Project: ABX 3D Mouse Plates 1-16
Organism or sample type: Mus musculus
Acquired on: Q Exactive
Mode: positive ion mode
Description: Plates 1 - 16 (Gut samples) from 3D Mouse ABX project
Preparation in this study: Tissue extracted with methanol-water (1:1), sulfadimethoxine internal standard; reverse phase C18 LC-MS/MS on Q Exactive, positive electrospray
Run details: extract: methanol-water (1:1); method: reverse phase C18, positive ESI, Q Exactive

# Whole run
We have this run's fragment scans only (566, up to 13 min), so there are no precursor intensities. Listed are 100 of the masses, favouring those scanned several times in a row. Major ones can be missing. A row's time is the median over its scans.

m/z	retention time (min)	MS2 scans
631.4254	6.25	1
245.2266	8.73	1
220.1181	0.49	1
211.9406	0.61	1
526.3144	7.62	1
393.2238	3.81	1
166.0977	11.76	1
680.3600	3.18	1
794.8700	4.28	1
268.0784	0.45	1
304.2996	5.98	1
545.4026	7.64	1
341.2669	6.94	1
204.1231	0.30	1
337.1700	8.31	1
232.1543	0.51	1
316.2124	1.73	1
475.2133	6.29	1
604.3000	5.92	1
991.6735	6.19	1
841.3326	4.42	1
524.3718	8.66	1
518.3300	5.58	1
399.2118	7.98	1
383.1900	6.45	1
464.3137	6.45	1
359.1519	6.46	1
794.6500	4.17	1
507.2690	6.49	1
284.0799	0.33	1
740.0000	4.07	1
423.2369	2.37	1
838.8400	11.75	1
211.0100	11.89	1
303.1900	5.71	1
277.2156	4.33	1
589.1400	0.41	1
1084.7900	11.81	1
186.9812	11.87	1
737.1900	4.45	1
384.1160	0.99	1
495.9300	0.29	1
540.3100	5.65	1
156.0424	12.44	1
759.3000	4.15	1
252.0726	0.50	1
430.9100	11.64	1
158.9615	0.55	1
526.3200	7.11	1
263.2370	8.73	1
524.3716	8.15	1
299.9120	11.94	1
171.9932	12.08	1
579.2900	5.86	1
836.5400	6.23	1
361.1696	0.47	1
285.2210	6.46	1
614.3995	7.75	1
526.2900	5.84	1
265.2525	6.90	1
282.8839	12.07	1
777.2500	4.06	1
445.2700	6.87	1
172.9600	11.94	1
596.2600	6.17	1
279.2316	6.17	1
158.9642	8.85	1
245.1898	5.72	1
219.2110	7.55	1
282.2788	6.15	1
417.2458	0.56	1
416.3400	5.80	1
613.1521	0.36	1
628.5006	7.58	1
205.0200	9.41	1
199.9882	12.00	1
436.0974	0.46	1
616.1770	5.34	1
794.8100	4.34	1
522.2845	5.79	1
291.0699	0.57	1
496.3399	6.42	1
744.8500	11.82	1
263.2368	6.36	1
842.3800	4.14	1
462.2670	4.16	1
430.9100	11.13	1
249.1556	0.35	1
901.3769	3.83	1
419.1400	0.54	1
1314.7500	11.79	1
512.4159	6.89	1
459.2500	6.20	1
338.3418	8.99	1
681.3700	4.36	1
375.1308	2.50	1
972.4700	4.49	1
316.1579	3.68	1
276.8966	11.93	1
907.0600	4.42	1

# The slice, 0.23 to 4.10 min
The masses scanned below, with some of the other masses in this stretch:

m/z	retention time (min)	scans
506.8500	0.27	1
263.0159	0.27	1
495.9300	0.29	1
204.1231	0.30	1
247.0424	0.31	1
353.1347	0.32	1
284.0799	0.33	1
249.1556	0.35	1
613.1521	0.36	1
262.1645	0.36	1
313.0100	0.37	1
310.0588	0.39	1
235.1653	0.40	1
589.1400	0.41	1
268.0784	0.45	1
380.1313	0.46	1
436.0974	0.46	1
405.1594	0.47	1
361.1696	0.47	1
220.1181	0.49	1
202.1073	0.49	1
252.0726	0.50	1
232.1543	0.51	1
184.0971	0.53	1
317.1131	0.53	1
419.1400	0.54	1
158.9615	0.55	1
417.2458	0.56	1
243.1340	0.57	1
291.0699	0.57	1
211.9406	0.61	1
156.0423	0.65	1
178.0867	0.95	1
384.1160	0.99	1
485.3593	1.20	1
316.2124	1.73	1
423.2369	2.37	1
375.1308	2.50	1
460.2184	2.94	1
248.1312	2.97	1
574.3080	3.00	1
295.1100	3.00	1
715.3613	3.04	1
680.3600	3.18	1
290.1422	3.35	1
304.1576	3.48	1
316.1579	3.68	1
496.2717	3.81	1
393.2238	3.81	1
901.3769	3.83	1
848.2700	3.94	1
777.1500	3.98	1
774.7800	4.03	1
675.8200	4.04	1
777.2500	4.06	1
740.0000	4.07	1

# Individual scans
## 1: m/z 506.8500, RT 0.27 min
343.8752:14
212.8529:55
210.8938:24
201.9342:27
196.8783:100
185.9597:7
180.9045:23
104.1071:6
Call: Reads as inorganic or metal-containing ion. Estimated probability 0.65.

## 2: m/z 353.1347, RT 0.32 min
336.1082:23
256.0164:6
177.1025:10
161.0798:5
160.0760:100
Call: [M+H]+ of C16H20N2O7; a weak lead is Serotonin glucuronide, NCCc1c[nH]c2ccc(OC3OC(C(=O)O)C(O)C(O)C3O)cc12 or something close to it. Estimated probability 0.65.
Peak assignments:
- m/z 160.0760 C10H10NO+
- m/z 177.1025 C10H13N2O+
- m/z 336.1082 C16H18NO7+
Structure candidates for C16H20N2O7 [M+H]+, most likely first:
- Serotonin glucuronide, NCCc1c[nH]c2ccc(OC3OC(C(=O)O)C(O)C(O)C3O)cc12, p=0.22
- something else, p=0.78

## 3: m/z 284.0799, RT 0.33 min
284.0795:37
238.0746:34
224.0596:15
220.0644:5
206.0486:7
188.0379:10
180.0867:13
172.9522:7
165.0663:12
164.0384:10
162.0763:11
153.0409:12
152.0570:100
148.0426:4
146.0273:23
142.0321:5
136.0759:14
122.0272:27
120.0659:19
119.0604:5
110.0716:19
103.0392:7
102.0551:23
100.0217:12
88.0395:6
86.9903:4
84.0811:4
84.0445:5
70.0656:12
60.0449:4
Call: Precursor loses CH2O2 to 238.0746, C2H4O2 to 224.0596, C6H10O5 to 122.0272. Fragments with one fitting formula: 162.0763 C6H12NO4+, 136.0759 C8H10NO+, 120.0659 C4H10NO3+, 110.0716 C5H8N3+, 103.0392 C4H7O3+, 102.0551 C4H8NO2+, 88.0395 C3H6NO2+, 70.0656 C4H8N+. No formula scored well. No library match.

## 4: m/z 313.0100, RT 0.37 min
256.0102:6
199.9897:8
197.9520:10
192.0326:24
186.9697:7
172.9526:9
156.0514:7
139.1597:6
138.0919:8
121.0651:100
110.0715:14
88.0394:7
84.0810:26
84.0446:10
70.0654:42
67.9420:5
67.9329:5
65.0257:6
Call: Fragments with one fitting formula: 121.0651 C8H9O+, 110.0715 C5H8N3+, 88.0394 C3H6NO2+, 84.0810 C5H10N+, 84.0446 C4H6NO+, 70.0654 C4H8N+. No formula scored well. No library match.

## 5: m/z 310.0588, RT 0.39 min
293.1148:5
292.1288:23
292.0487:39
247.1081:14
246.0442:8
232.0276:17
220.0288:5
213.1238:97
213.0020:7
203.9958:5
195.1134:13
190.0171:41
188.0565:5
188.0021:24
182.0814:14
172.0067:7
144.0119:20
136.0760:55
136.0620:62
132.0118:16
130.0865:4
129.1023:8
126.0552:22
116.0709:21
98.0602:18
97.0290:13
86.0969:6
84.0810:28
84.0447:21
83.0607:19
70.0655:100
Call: Precursor loses H2O to 292.0487. Fragments with one fitting formula: 136.0760 C8H10NO+, 136.0620 C5H6N5+, 126.0552 C6H8NO2+, 116.0709 C5H10NO2+, 98.0602 C5H8NO+, 97.0290 C5H5O2+, 86.0969 C5H12N+, 84.0810 C5H10N+, 84.0447 C4H6NO+, 83.0607 C4H7N2+, 70.0655 C4H8N+. No formula scored well. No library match.

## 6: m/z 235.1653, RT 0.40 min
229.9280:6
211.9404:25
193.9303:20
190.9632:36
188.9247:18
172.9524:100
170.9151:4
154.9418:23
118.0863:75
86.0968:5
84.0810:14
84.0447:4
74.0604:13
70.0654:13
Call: Composition C10H23N2O4+; not identified further. Much of the strong signal is not assigned to this ion.

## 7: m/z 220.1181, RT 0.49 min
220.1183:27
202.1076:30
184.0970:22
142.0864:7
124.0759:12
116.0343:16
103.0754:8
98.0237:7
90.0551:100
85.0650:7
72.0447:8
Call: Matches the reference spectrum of pantothenic acid. Formula C9H17NO5, ion [M+H]+, structure CC(C)(CO)C(O)C(=O)NCCC(=O)O. Compound class: Organic oxygen compounds > Organooxygen compounds.
Peak assignments:
- m/z 72.0447 C3H6NO+
- m/z 85.0650 C5H9O+
- m/z 90.0551 C3H8NO2+
- m/z 98.0237 C4H4NO2+
- m/z 103.0754 C5H11O2+ from *C(O)C(C)(C)CO
- m/z 116.0343 C4H6NO3+ from *C(=O)NCCC(=O)O
- m/z 124.0759 C7H10NO+
- m/z 142.0864 C7H12NO2+
- m/z 184.0970 C9H14NO3+
- m/z 202.1076 C9H16NO4+
- m/z 220.1183 precursor

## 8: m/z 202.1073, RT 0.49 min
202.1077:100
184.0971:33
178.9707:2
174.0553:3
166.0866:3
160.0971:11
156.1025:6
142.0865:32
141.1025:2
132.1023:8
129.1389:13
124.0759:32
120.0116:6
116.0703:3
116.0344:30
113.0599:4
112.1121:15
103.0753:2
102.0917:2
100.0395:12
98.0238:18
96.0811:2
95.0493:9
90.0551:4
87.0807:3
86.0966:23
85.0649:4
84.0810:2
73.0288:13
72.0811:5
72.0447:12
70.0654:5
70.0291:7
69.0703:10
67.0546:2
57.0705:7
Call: Comes out with scan 7, and together they fit one molecule, C9H17NO5, as [M+H]+ there and [M+H-H2O]+ here. So this ion is probably C9H16NO4+.
Peak assignments:
- m/z 57.0705 C4H9+
- m/z 67.0546 C5H7+
- m/z 69.0703 C5H9+
- m/z 70.0291 C3H4NO+
- m/z 70.0654 C4H8N+
- m/z 72.0447 C3H6NO+
- m/z 72.0811 C4H10N+
- m/z 73.0288 C3H5O2+
- m/z 84.0810 C5H10N+
- m/z 85.0649 C5H9O+
- m/z 86.0966 C5H12N+
- m/z 87.0807 C5H11O+
- m/z 90.0551 C3H8NO2+
- m/z 95.0493 C6H7O+
- m/z 96.0811 C6H10N+
- m/z 98.0238 C4H4NO2+
- m/z 100.0395 C4H6NO2+
- m/z 102.0917 C5H12NO+
- m/z 103.0753 C5H11O2+
- m/z 112.1121 C7H14N+
- m/z 113.0599 C6H9O2+
- m/z 116.0344 C4H6NO3+
- m/z 116.0703 C5H10NO2+
- m/z 124.0759 C7H10NO+
- m/z 132.1023 C6H14NO2+
- m/z 142.0865 C7H12NO2+
- m/z 156.1025 C8H14NO2+
- m/z 160.0971 C7H14NO3+
- m/z 166.0866 C9H12NO2+
- m/z 184.0971 C9H14NO3+
- m/z 202.1077 precursor

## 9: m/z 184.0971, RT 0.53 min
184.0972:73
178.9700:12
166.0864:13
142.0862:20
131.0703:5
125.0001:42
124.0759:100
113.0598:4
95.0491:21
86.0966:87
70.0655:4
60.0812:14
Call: Elutes with scan 7, and together they fit one molecule, C9H17NO5, as [M+H]+ there and [M+H-2H2O]+ here. The ion is then C9H14NO3+.
Peak assignments:
- m/z 60.0812 C3H10N+
- m/z 70.0655 C4H8N+
- m/z 86.0966 C5H12N+
- m/z 95.0491 C6H7O+
- m/z 113.0598 C6H9O2+
- m/z 124.0759 C7H10NO+
- m/z 131.0703 C6H11O3+
- m/z 142.0862 C7H12NO2+
- m/z 166.0864 C9H12NO2+
- m/z 184.0972 precursor

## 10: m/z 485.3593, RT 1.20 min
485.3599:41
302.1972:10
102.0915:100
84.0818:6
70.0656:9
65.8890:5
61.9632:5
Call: Likely formula C26H48N2O6 ([M+H]+, ion C26H49N2O6+). Estimated probability 0.92.
Peak assignments:
- m/z 70.0656 C4H8N+
- m/z 84.0818 C5H10N+
- m/z 102.0915 C5H12NO+
- m/z 302.1972 C15H28NO5+
- m/z 485.3599 precursor
Structure candidates for C26H48N2O6 [M+H]+, most likely first:
- CC1(C)CC(OC(=O)CCC(=O)OC2CC(C)(C)N(CCO)C(C)(C)C2)CC(C)(C)N1CCO, p=0.45
- CC1(C)CC(C(CC(=O)O)(C(=O)O)C2CC(C)(C)N(CCO)C(C)(C)C2)CC(C)(C)N1CCO, p=0.09
- CCON1C(C)(C)CC(OC(=O)CCC(=O)OC2CC(C)(C)N(OCC)C(C)(C)C2)CC1(C)C, p=0.09
- CON1C(C)(C)CC(OC(=O)CCCCC(=O)OC2CC(C)(C)N(OC)C(C)(C)C2)CC1(C)C, p=0.06
- CC(O)N1C(C)(C)CC(OC(=O)CCC(=O)OC2CC(C)(C)N(C(C)O)C(C)(C)C2)CC1(C)C, p=0.04
- something else, p=0.27

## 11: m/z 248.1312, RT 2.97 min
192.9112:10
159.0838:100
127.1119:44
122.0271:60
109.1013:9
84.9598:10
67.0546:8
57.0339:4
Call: Likely formula C11H21NO3S ([M+H]+, ion C11H22NO3S+). Estimated probability 0.99. Class: Carboxylic acids and derivatives.
Peak assignments:
- m/z 57.0339 C3H5O+
- m/z 67.0546 C5H7+
- m/z 109.1013 C8H13+
- m/z 122.0271 C3H8NO2S+
- m/z 127.1119 C8H15O+
- m/z 159.0838 C8H15OS+
Structure candidates for C11H21NO3S [M+H]+, most likely first:
- CCCCCC(=O)CCSCC(N)C(=O)O (in silico), p=0.10
- something else, p=0.90

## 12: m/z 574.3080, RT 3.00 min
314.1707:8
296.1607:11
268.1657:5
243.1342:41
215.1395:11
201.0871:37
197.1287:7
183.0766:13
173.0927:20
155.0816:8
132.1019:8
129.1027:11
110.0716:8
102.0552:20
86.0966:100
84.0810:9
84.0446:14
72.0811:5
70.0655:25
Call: Likely formula C25H43N5O10 ([M+H]+, ion C25H44N5O10+). Estimated probability 1.00.
Peak assignments:
- m/z 70.0655 C4H8N+
- m/z 72.0811 C4H10N+
- m/z 84.0446 C4H6NO+
- m/z 84.0810 C5H10N+
- m/z 86.0966 C5H12N+
- m/z 102.0552 C4H8NO2+
- m/z 110.0716 C5H8N3+
- m/z 129.1027 C6H13N2O+
- m/z 132.1019 C6H14NO2+
- m/z 155.0816 C7H11N2O2+
- m/z 173.0927 C7H13N2O3+
- m/z 183.0766 C8H11N2O3+
- m/z 197.1287 C10H17N2O2+
- m/z 201.0871 C8H13N2O4+
- m/z 215.1395 C10H19N2O3+
- m/z 243.1342 C11H19N2O4+
- m/z 268.1657 C13H22N3O3+
- m/z 296.1607 C14H22N3O4+
- m/z 314.1707 C14H24N3O5+
Structure candidates for C25H43N5O10 [M+H]+, most likely first:
- CC(C)CC(NC(=O)C(CCC(=O)O)NC(=O)C(CC(C)C)NC(=O)C(C)NC(=O)C(N)CCC(=O)O)C(=O)O (in silico), p=0.07
- CCC(C)C(NC(=O)C(CCC(=O)O)NC(=O)C(CC(C)C)NC(=O)C(C)NC(=O)C(N)CCC(=O)O)C(=O)O (in silico), p=0.03
- something else, p=0.90

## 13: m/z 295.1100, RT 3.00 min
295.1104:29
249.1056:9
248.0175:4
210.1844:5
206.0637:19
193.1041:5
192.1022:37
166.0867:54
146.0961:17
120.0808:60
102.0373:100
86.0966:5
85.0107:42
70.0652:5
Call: Likely formula C14H18N2O3S ([M+H]+, ion C14H19N2O3S+). Estimated probability 0.91. Class: Carboxylic acids and derivatives.
Peak assignments:
- m/z 70.0652 C4H8N+
- m/z 85.0107 C4H5S+
- m/z 86.0966 C5H12N+
- m/z 102.0373 C4H8NS+
- m/z 120.0808 C8H10N+
- m/z 146.0961 C10H12N+
- m/z 166.0867 C9H12NO2+
- m/z 192.1022 C11H14NO2+
- m/z 206.0637 C11H12NOS+
- m/z 249.1056 C13H17N2OS+
- m/z 295.1104 precursor
Structure candidates for C14H18N2O3S [M+H]+, most likely first:
- CC1NC(C(=O)NC(Cc2ccccc2)C(=O)O)CS1, p=0.20
- something else, p=0.80

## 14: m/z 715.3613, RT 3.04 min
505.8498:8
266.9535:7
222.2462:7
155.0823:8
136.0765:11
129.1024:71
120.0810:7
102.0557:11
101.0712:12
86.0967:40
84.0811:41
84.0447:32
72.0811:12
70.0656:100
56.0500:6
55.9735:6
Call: Fragments with one fitting formula: 136.0765 C8H10NO+, 129.1024 C6H13N2O+, 120.0810 C8H10N+, 102.0557 C4H8NO2+, 101.0712 C4H9N2O+, 86.0967 C5H12N+, 84.0811 C5H10N+, 84.0447 C4H6NO+, 72.0811 C4H10N+, 70.0656 C4H8N+, 56.0500 C3H6N+. Candidate ion formulas, none certain: C29H55N4O16+, score 0.17. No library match.

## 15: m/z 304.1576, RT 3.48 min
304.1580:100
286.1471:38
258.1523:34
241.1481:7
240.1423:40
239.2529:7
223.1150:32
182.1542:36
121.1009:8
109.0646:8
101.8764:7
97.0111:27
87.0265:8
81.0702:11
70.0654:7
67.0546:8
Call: Tentative composition C14H26NO4S+. Estimated probability 0.78.
Peak assignments:
- m/z 67.0546 C5H7+
- m/z 70.0654 C4H8N+
- m/z 81.0702 C6H9+
- m/z 87.0265 C4H7S+
- m/z 97.0111 C5H5S+
- m/z 109.0646 C7H9O+
- m/z 121.1009 C9H13+
- m/z 182.1542 C11H20NO+
- m/z 223.1150 C13H19OS+
- m/z 240.1423 C13H22NOS+
- m/z 258.1523 C13H24NO2S+
- m/z 286.1471 C14H24NO3S+
- m/z 304.1580 precursor
Structure candidates for C14H25NO4S [M+H]+, most likely first:
- O=C(O)CCCCCCCCCC1NC(C(=O)O)CS1 (in silico), p=0.18
- something else, p=0.82

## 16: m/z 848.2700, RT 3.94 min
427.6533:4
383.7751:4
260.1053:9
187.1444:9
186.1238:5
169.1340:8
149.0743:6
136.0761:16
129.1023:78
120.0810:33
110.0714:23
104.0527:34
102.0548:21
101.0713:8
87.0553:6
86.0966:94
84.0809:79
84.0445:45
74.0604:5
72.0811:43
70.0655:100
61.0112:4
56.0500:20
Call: Fragments with one fitting formula: 169.1340 C9H17N2O+, 136.0761 C8H10NO+, 129.1023 C6H13N2O+, 120.0810 C8H10N+, 110.0714 C5H8N3+, 102.0548 C4H8NO2+, 101.0713 C4H9N2O+, 87.0553 C3H7N2O+, 86.0966 C5H12N+, 84.0809 C5H10N+, 84.0445 C4H6NO+, 74.0604 C3H8NO+, 72.0811 C4H10N+, 70.0655 C4H8N+, 56.0500 C3H6N+. No formula scored well. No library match.

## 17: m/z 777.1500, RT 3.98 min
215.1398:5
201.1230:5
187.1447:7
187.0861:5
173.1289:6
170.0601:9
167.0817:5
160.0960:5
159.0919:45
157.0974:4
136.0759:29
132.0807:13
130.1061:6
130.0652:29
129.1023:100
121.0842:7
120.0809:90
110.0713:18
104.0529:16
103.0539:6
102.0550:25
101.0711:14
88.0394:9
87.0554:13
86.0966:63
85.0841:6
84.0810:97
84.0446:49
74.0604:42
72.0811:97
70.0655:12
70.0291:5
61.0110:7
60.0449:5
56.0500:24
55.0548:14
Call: Fragments with one fitting formula: 173.1289 C8H17N2O2+, 167.0817 C8H11N2O2+, 159.0919 C10H11N2+, 136.0759 C8H10NO+, 132.0807 C9H10N+, 130.0652 C9H8N+, 129.1023 C6H13N2O+, 120.0809 C8H10N+, 110.0713 C5H8N3+, 103.0539 C8H7+, 102.0550 C4H8NO2+, 101.0711 C4H9N2O+, 88.0394 C3H6NO2+, 87.0554 C3H7N2O+, 86.0966 C5H12N+, 84.0810 C5H10N+, 84.0446 C4H6NO+, 74.0604 C3H8NO+, 72.0811 C4H10N+, 70.0655 C4H8N+, 60.0449 C2H6NO+, 56.0500 C3H6N+, 55.0548 C4H7+. No formula scored well. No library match.

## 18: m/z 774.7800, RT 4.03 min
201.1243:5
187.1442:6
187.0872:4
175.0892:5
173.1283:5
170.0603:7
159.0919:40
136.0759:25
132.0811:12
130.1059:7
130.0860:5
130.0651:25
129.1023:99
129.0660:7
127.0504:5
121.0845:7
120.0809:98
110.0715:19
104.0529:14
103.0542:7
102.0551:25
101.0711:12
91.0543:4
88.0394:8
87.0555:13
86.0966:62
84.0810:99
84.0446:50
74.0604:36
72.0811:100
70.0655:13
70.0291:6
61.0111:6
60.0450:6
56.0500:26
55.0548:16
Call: Fragments with one fitting formula: 159.0919 C10H11N2+, 136.0759 C8H10NO+, 132.0811 C9H10N+, 130.0651 C9H8N+, 129.1023 C6H13N2O+, 129.0660 C5H9N2O2+, 127.0504 C5H7N2O2+, 120.0809 C8H10N+, 110.0715 C5H8N3+, 103.0542 C8H7+, 102.0551 C4H8NO2+, 101.0711 C4H9N2O+, 88.0394 C3H6NO2+, 87.0555 C3H7N2O+, 86.0966 C5H12N+, 84.0810 C5H10N+, 84.0446 C4H6NO+, 74.0604 C3H8NO+, 72.0811 C4H10N+, 70.0655 C4H8N+, 70.0291 C3H4NO+, 60.0450 C2H6NO+, 56.0500 C3H6N+, 55.0548 C4H7+. No formula scored well. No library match.

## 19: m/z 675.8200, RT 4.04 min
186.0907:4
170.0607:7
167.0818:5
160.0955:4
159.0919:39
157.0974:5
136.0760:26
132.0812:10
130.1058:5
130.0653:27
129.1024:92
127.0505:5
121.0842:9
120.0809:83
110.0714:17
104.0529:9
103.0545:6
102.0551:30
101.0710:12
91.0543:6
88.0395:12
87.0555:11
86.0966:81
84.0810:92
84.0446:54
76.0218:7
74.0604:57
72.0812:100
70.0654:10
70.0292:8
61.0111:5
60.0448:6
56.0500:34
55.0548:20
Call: Fragments with one fitting formula: 167.0818 C8H11N2O2+, 159.0919 C10H11N2+, 136.0760 C8H10NO+, 132.0812 C9H10N+, 130.0653 C9H8N+, 129.1024 C6H13N2O+, 127.0505 C5H7N2O2+, 120.0809 C8H10N+, 110.0714 C5H8N3+, 103.0545 C8H7+, 102.0551 C4H8NO2+, 101.0710 C4H9N2O+, 91.0543 C7H7+, 88.0395 C3H6NO2+, 87.0555 C3H7N2O+, 86.0966 C5H12N+, 84.0810 C5H10N+, 84.0446 C4H6NO+, 74.0604 C3H8NO+, 72.0812 C4H10N+, 70.0654 C4H8N+, 70.0292 C3H4NO+, 60.0448 C2H6NO+, 56.0500 C3H6N+, 55.0548 C4H7+. No formula scored well. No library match.

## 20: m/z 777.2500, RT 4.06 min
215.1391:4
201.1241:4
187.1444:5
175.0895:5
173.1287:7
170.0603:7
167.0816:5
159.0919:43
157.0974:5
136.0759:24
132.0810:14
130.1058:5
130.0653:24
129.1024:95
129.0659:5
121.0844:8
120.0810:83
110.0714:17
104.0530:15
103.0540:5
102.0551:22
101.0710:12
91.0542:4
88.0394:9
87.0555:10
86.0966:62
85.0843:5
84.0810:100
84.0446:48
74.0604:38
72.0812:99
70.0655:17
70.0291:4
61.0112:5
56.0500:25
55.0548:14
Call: Fragments with one fitting formula: 173.1287 C8H17N2O2+, 167.0816 C8H11N2O2+, 159.0919 C10H11N2+, 157.0974 C7H13N2O2+, 136.0759 C8H10NO+, 132.0810 C9H10N+, 130.0653 C9H8N+, 129.1024 C6H13N2O+, 120.0810 C8H10N+, 110.0714 C5H8N3+, 102.0551 C4H8NO2+, 101.0710 C4H9N2O+, 88.0394 C3H6NO2+, 87.0555 C3H7N2O+, 86.0966 C5H12N+, 84.0810 C5H10N+, 84.0446 C4H6NO+, 74.0604 C3H8NO+, 72.0812 C4H10N+, 70.0655 C4H8N+, 56.0500 C3H6N+, 55.0548 C4H7+. No formula scored well. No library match.

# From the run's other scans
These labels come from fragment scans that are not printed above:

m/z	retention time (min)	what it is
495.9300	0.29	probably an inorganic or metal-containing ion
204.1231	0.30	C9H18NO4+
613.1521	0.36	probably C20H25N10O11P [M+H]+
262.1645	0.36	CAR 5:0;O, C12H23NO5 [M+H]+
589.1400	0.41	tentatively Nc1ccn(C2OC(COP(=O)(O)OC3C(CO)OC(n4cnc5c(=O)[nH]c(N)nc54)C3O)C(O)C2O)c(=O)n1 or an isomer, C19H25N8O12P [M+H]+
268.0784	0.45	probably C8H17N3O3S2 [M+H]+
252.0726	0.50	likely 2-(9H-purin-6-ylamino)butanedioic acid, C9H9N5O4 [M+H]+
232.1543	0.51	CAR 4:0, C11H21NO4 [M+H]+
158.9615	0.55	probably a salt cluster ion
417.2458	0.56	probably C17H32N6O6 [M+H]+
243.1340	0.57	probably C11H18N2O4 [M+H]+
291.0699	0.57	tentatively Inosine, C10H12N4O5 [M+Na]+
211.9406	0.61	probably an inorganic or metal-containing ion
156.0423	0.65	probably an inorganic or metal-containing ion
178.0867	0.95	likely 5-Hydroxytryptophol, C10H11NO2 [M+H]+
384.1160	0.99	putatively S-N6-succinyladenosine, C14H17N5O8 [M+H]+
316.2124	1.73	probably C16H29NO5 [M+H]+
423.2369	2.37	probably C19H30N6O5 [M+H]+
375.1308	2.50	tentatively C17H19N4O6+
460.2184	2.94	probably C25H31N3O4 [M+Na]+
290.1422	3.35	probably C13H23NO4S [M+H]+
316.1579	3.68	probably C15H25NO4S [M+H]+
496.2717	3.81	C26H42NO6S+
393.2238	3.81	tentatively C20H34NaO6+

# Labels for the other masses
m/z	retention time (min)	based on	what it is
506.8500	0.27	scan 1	probably an inorganic or metal-containing ion
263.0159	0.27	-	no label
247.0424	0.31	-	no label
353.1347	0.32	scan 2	tentatively Serotonin glucuronide or an isomer, C16H20N2O7 [M+H]+
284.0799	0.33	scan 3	no label
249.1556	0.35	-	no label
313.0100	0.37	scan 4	no label
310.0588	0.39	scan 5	no label
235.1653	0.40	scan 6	probably C10H23N2O4+ (the spectrum may be mixed)
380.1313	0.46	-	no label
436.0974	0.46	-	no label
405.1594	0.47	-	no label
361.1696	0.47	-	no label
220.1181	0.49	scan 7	putatively pantothenic acid, C9H17NO5 [M+H]+
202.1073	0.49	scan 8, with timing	probably [M+H-H2O]+ of the molecule that gives 220.1181 (putatively pantothenic acid)
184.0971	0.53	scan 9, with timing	probably [M+H-2H2O]+ of the molecule that gives 220.1181 (putatively pantothenic acid)
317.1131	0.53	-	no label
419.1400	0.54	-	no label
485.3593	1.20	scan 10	probably C26H48N2O6 [M+H]+
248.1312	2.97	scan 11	probably C11H21NO3S [M+H]+
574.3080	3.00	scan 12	probably C25H43N5O10 [M+H]+
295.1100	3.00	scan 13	probably C14H18N2O3S [M+H]+
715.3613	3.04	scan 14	no label
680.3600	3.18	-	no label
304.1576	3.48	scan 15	tentatively C14H26NO4S+
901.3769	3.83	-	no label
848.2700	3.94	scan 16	no label
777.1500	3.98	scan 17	no label
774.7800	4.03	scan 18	no label
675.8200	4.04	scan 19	no label
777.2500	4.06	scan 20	no label
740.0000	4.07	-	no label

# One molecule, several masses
- At 0.49 min, 3 masses probably come from one molecule, putatively pantothenic acid (C9H17NO5): 220.1181 [M+H]+, 202.1073 [M+H-H2O]+ and 184.0971 [M+H-2H2O]+.